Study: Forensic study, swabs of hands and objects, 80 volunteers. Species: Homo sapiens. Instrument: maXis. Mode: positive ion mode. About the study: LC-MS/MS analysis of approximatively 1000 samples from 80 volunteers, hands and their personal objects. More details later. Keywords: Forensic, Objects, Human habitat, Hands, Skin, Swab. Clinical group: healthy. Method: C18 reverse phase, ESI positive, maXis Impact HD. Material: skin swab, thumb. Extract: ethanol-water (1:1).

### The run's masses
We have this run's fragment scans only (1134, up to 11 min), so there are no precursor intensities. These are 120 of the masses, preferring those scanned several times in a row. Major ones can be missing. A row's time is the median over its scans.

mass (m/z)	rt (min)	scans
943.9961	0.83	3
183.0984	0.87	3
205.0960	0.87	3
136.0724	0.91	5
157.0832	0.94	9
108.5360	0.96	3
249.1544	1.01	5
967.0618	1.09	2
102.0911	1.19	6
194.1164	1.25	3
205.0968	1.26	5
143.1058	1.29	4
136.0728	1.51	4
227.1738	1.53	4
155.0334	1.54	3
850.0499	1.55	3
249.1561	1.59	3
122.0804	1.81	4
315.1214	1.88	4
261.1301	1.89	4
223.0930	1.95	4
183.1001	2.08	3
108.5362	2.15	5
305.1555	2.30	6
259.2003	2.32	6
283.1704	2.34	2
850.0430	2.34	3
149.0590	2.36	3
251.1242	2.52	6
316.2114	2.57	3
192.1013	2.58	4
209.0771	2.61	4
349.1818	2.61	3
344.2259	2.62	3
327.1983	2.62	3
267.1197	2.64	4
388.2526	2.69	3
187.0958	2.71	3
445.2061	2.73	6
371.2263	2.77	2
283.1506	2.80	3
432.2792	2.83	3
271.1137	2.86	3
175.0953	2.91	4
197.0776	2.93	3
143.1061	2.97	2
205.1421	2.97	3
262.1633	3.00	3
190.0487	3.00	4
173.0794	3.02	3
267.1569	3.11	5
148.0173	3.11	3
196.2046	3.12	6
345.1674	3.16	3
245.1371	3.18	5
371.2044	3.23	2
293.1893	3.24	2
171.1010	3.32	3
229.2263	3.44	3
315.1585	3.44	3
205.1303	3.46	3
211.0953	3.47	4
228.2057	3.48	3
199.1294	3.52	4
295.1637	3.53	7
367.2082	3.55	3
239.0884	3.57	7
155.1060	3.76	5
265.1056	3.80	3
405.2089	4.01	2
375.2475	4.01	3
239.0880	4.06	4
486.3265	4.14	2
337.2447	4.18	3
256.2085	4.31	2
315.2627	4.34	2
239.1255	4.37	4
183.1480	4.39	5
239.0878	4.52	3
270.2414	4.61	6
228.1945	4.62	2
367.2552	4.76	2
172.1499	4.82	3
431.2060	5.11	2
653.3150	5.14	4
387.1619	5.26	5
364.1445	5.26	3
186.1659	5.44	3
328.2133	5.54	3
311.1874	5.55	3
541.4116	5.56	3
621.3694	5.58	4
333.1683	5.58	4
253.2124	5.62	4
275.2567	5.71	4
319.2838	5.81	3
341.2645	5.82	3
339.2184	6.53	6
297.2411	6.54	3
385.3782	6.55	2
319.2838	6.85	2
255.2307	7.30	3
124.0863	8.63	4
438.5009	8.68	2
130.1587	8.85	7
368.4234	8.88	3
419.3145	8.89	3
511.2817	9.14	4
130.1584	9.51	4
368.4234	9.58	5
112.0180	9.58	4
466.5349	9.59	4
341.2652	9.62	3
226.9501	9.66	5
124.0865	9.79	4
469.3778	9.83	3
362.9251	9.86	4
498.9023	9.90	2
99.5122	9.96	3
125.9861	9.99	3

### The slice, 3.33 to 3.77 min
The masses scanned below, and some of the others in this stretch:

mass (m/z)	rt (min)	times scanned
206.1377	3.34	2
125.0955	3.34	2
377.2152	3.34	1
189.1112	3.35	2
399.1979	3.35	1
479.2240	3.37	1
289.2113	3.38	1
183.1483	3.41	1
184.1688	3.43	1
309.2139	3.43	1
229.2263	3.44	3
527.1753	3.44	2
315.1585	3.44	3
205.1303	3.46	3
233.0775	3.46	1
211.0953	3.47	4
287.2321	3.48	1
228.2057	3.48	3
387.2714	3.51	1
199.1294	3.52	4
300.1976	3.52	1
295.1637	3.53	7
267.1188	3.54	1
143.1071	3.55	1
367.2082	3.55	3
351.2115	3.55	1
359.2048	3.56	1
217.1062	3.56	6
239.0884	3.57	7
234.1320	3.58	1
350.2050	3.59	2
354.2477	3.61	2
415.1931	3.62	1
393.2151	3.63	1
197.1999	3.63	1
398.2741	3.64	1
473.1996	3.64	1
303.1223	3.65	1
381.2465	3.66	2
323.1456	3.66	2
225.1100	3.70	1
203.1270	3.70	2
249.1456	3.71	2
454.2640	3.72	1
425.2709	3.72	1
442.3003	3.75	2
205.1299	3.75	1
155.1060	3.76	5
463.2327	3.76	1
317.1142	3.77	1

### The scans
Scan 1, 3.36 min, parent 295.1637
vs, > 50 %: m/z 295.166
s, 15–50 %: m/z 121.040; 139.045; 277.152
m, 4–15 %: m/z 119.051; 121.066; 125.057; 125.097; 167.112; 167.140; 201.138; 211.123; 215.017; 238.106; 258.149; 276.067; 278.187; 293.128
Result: Tentative composition C15H23N2O4+. A better scan would help confirm this.

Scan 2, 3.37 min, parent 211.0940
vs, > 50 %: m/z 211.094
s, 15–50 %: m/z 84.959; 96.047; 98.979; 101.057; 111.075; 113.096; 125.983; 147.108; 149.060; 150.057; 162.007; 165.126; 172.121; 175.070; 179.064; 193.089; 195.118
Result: Composition C9H16NaO4+; not identified further. This ion alone may not settle the call. Some main peaks are unassigned, so the spectrum may be mixed.

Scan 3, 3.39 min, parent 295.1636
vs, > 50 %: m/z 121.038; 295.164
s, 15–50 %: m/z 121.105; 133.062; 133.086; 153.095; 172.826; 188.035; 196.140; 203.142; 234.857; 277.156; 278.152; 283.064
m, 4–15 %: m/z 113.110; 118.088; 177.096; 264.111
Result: Tentative composition C15H23N2O4+. A better scan would help confirm this. Some main peaks are unassigned, so the spectrum may be mixed.

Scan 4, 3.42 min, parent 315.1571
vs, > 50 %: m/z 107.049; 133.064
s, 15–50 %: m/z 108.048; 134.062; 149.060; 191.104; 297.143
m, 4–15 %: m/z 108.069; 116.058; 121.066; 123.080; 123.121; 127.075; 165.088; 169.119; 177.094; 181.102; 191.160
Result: C19H23O4+; most likely C19H22O4 as [M+H]+. No structure assigned.
Possible structures for C19H22O4 [M+H]+ (probability): Platyphyllonol, O=C(CCc1ccc(O)cc1)CC(O)CCc1ccc(O)cc1: 0.13; something else: 0.87
Peak assignments: 107.049 C7H7O+; 123.080 C8H11O+; 127.075 C7H11O2+; 133.064 C9H9O+; 149.060 C9H9O2+

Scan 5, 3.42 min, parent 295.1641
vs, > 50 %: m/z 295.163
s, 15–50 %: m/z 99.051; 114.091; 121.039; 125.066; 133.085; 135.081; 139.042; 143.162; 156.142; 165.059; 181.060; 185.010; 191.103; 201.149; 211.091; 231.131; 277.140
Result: Tentative composition C15H23N2O4+. A better scan would help confirm this. Some main peaks are unassigned, so the spectrum may be mixed.

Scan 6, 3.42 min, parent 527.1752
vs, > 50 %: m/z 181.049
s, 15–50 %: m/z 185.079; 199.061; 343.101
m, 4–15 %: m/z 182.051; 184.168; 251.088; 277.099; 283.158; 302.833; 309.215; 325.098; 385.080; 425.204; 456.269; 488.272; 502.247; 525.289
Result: C24H31O13+; most likely C24H30O13 as [M+H]+. No structure assigned.
Possible structures for C24H30O13 [M+H]+ (probability): COc1cc(C(=O)OCC2OC(Oc3cc(OC)c(OC)c(OC)c3)C(O)C(O)C2O)cc(OC)c1O: 0.20; COc1cc(OC)c(OC2OC(COC(=O)c3cc(OC)c(O)c(OC)c3)C(O)C(O)C2O)c(OC)c1 (in silico): 0.03; something else: 0.77
Peak assignments: 181.049 C9H9O4+; 199.061 C9H11O5+; 277.099 C22H13+; 343.101 C15H19O9+

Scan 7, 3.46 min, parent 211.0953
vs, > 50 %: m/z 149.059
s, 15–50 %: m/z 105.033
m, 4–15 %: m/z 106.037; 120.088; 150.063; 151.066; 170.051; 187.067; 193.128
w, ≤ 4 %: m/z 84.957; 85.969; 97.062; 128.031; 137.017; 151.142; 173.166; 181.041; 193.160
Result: C11H15O4+; most likely C11H14O4 as [M+H]+. No structure assigned. A better scan would help confirm this.
Possible structures for C11H14O4 [M+H]+ (probability): 2-(2-Hydroxyethoxy)ethyl benzoate, O=C(OCCOCCO)c1ccccc1: 0.36; something else: 0.64
Peak assignments: 105.033 C7H5O+; 149.059 C9H9O2+ (C2H6O2 lost)

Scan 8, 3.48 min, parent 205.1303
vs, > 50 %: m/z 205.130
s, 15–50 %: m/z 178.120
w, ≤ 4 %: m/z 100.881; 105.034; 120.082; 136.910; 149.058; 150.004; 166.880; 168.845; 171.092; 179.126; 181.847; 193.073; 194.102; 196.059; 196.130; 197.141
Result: Composition C10H18N2NaO+; not identified further. This ion alone may not settle the call.
Peak assignments: 105.034 C7H5O+; 178.120 C9H17NNaO+ (HCN lost); 205.130 C10H18N2NaO+ (precursor)

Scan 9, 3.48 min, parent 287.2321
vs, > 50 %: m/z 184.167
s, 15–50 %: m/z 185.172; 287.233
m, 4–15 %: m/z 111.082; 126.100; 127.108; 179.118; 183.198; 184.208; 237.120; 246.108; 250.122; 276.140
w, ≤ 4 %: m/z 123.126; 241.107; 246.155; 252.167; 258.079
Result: Tentative composition C15H31N2O3+. A better scan would help confirm this. Some main peaks are unassigned, so the spectrum may be mixed.

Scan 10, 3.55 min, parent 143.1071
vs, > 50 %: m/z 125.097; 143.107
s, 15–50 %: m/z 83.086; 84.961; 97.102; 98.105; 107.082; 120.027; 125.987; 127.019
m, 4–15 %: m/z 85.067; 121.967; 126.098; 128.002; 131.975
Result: Tentative composition C8H15O2+. A better scan would help confirm this.

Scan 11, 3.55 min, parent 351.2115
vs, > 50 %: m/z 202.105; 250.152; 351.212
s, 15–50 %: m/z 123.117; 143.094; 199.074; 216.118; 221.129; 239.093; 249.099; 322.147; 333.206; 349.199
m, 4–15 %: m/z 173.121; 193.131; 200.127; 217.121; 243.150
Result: By mass alone: 123.117 C9H15+. No confident formula. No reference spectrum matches.

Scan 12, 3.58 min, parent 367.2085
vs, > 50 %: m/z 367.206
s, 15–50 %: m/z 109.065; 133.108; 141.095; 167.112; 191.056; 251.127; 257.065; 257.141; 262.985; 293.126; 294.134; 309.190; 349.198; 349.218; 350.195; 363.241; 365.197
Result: Tentative composition C18H32NaO6+. This spectrum alone may not be enough to confirm it. Some main peaks are unassigned, so the spectrum may be mixed.

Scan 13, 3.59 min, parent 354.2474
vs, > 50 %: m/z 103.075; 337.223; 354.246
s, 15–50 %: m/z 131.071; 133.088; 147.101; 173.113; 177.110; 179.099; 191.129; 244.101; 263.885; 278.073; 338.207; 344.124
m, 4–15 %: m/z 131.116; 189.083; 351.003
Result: Tentative composition C16H36NO7+. This spectrum alone may not be enough to confirm it.

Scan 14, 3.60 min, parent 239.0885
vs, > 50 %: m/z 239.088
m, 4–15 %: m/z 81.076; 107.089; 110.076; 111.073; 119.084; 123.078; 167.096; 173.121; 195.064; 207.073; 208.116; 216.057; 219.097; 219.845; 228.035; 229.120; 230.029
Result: Tentative composition C10H16NaO5+. This ion alone may not settle the call.

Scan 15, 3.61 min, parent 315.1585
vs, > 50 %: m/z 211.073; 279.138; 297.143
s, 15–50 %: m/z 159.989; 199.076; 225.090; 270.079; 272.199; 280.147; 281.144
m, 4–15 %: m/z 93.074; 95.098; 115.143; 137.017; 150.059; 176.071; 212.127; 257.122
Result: C19H23O4+; most likely C19H22O4 as [M+H]+. No structure assigned. Some main peaks are unassigned, so the spectrum may be mixed.

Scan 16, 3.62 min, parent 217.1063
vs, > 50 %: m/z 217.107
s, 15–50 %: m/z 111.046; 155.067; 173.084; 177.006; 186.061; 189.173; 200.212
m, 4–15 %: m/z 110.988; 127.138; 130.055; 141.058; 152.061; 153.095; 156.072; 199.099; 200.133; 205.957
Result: Tentative composition C10H17O5+. This ion alone may not settle the call. Some main peaks are unassigned, so the spectrum may be mixed.

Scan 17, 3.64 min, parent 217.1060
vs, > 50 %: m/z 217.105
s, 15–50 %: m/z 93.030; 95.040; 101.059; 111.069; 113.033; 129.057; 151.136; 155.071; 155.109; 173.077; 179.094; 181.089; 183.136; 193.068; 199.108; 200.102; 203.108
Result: Tentative composition C10H17O5+. This ion alone may not settle the call. Some main peaks are unassigned, so the spectrum may be mixed.

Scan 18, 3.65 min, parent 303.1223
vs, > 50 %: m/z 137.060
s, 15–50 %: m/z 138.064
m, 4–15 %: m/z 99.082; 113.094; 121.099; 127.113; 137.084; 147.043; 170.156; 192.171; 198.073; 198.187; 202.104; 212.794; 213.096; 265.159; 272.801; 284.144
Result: Tentative composition C17H19O5+.
Peak assignments: 137.060 C8H9O2+; 147.043 C9H7O2+

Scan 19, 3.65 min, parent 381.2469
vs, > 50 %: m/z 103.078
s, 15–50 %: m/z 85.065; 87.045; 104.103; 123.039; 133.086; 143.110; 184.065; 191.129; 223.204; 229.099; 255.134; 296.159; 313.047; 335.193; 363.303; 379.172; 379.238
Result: Tentative composition C18H37O8+. Some main peaks are unassigned, so the spectrum may be mixed.

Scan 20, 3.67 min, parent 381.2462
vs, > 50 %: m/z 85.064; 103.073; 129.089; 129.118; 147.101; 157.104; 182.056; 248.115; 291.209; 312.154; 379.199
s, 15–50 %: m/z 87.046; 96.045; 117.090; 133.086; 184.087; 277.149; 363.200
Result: Tentative composition C18H37O8+. Some main peaks are unassigned, so the spectrum may be mixed.

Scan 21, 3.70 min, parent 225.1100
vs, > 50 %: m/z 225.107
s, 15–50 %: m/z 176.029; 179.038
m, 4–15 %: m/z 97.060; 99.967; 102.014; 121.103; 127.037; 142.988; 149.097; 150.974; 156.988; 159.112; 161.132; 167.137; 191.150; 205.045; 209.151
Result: Composition C10H18NaO4+; not identified further. This ion alone may not settle the call. Some main peaks are unassigned, so the spectrum may be mixed.

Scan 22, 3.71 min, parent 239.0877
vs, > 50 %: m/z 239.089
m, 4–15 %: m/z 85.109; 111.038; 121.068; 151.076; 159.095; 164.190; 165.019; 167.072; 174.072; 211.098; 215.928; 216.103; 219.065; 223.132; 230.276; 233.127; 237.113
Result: Tentative composition C10H16NaO5+. This ion alone may not settle the call.

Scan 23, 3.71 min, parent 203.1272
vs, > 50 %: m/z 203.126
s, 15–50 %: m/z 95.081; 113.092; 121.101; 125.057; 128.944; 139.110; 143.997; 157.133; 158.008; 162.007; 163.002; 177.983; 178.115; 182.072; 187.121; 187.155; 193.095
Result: Tentative composition C10H19O4+. Some main peaks are unassigned, so the spectrum may be mixed.

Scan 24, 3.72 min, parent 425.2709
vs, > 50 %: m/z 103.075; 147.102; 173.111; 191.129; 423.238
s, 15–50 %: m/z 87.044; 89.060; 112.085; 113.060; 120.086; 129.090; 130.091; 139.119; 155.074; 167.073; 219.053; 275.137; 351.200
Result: Composition C20H41O9+; not identified further. A better scan would help confirm this.

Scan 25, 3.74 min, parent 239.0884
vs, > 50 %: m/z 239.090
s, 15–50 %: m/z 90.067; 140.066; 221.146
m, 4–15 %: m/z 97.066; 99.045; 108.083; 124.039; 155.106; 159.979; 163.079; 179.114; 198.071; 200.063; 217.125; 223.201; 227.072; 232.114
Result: Tentative composition C10H16NaO5+. This ion alone may not settle the call.

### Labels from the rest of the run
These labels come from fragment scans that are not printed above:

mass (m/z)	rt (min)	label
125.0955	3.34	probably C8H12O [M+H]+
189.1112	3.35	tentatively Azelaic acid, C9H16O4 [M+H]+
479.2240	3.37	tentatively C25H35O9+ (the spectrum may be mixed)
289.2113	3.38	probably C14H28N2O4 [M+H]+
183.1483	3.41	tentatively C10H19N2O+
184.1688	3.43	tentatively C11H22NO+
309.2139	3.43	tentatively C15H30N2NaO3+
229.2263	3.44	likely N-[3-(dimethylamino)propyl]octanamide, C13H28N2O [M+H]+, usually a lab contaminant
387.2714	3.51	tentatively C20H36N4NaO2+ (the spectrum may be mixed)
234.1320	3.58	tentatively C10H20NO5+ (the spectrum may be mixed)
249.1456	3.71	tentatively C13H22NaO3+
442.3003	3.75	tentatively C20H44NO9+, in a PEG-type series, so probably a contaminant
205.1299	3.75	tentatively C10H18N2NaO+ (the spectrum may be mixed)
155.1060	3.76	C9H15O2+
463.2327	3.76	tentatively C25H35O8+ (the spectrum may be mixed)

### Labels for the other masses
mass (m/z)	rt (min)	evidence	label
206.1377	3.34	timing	probably [M+NH4]+ of the molecule that gives 189.1112 (tentatively Azelaic acid)
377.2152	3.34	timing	probably [2M+H]+ of the molecule that gives 189.1112 (tentatively Azelaic acid)
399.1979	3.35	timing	probably [2M+Na]+ of the molecule that gives 189.1112 (tentatively Azelaic acid)
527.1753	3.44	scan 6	probably C24H30O13 [M+H]+
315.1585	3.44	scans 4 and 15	probably C19H22O4 [M+H]+
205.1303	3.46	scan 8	probably C10H18N2NaO+
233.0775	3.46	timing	probably [M+Na]+ of the molecule that gives 211.0953 (C11H14O4)
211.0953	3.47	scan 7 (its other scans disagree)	probably C11H14O4 [M+H]+
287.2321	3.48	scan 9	tentatively C15H31N2O3+ (the spectrum may be mixed)
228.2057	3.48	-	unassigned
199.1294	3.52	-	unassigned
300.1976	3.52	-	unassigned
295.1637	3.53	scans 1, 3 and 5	tentatively C15H23N2O4+
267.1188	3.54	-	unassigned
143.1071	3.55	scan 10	tentatively C8H15O2+
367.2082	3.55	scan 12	tentatively C18H32NaO6+ (the spectrum may be mixed)
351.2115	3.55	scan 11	unassigned
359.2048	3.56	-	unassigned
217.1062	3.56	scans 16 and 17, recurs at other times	tentatively C10H17O5+ (the spectrum may be mixed) (perhaps background, or a peak's tail)
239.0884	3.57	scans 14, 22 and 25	tentatively C10H16NaO5+
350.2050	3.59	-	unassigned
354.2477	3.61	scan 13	tentatively C16H36NO7+, in a PEG-type series, so probably a contaminant
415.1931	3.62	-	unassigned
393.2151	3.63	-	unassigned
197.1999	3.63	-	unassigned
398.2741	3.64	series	probably a PEG-type polymer or detergent, in a series 44.026 Da apart in neutral mass
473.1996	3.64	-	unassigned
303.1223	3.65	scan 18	tentatively C17H19O5+
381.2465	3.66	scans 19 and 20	tentatively C18H37O8+ (the spectrum may be mixed)
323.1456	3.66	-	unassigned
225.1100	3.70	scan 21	probably C10H18NaO4+ (the spectrum may be mixed)
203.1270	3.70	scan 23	tentatively C10H19O4+ (the spectrum may be mixed)
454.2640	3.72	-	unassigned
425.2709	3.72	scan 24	probably C20H41O9+
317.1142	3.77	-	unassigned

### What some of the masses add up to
- At 3.35 min, 4 masses probably come from one molecule, tentatively Azelaic acid (C9H16O4): 189.1112 [M+H]+, 206.1377 [M+NH4]+, 377.2152 [2M+H]+ and 399.1979 [2M+Na]+.
- At 3.47 min, 2 masses probably come from one molecule, C11H14O4: 211.0953 [M+H]+ and 233.0775 [M+Na]+.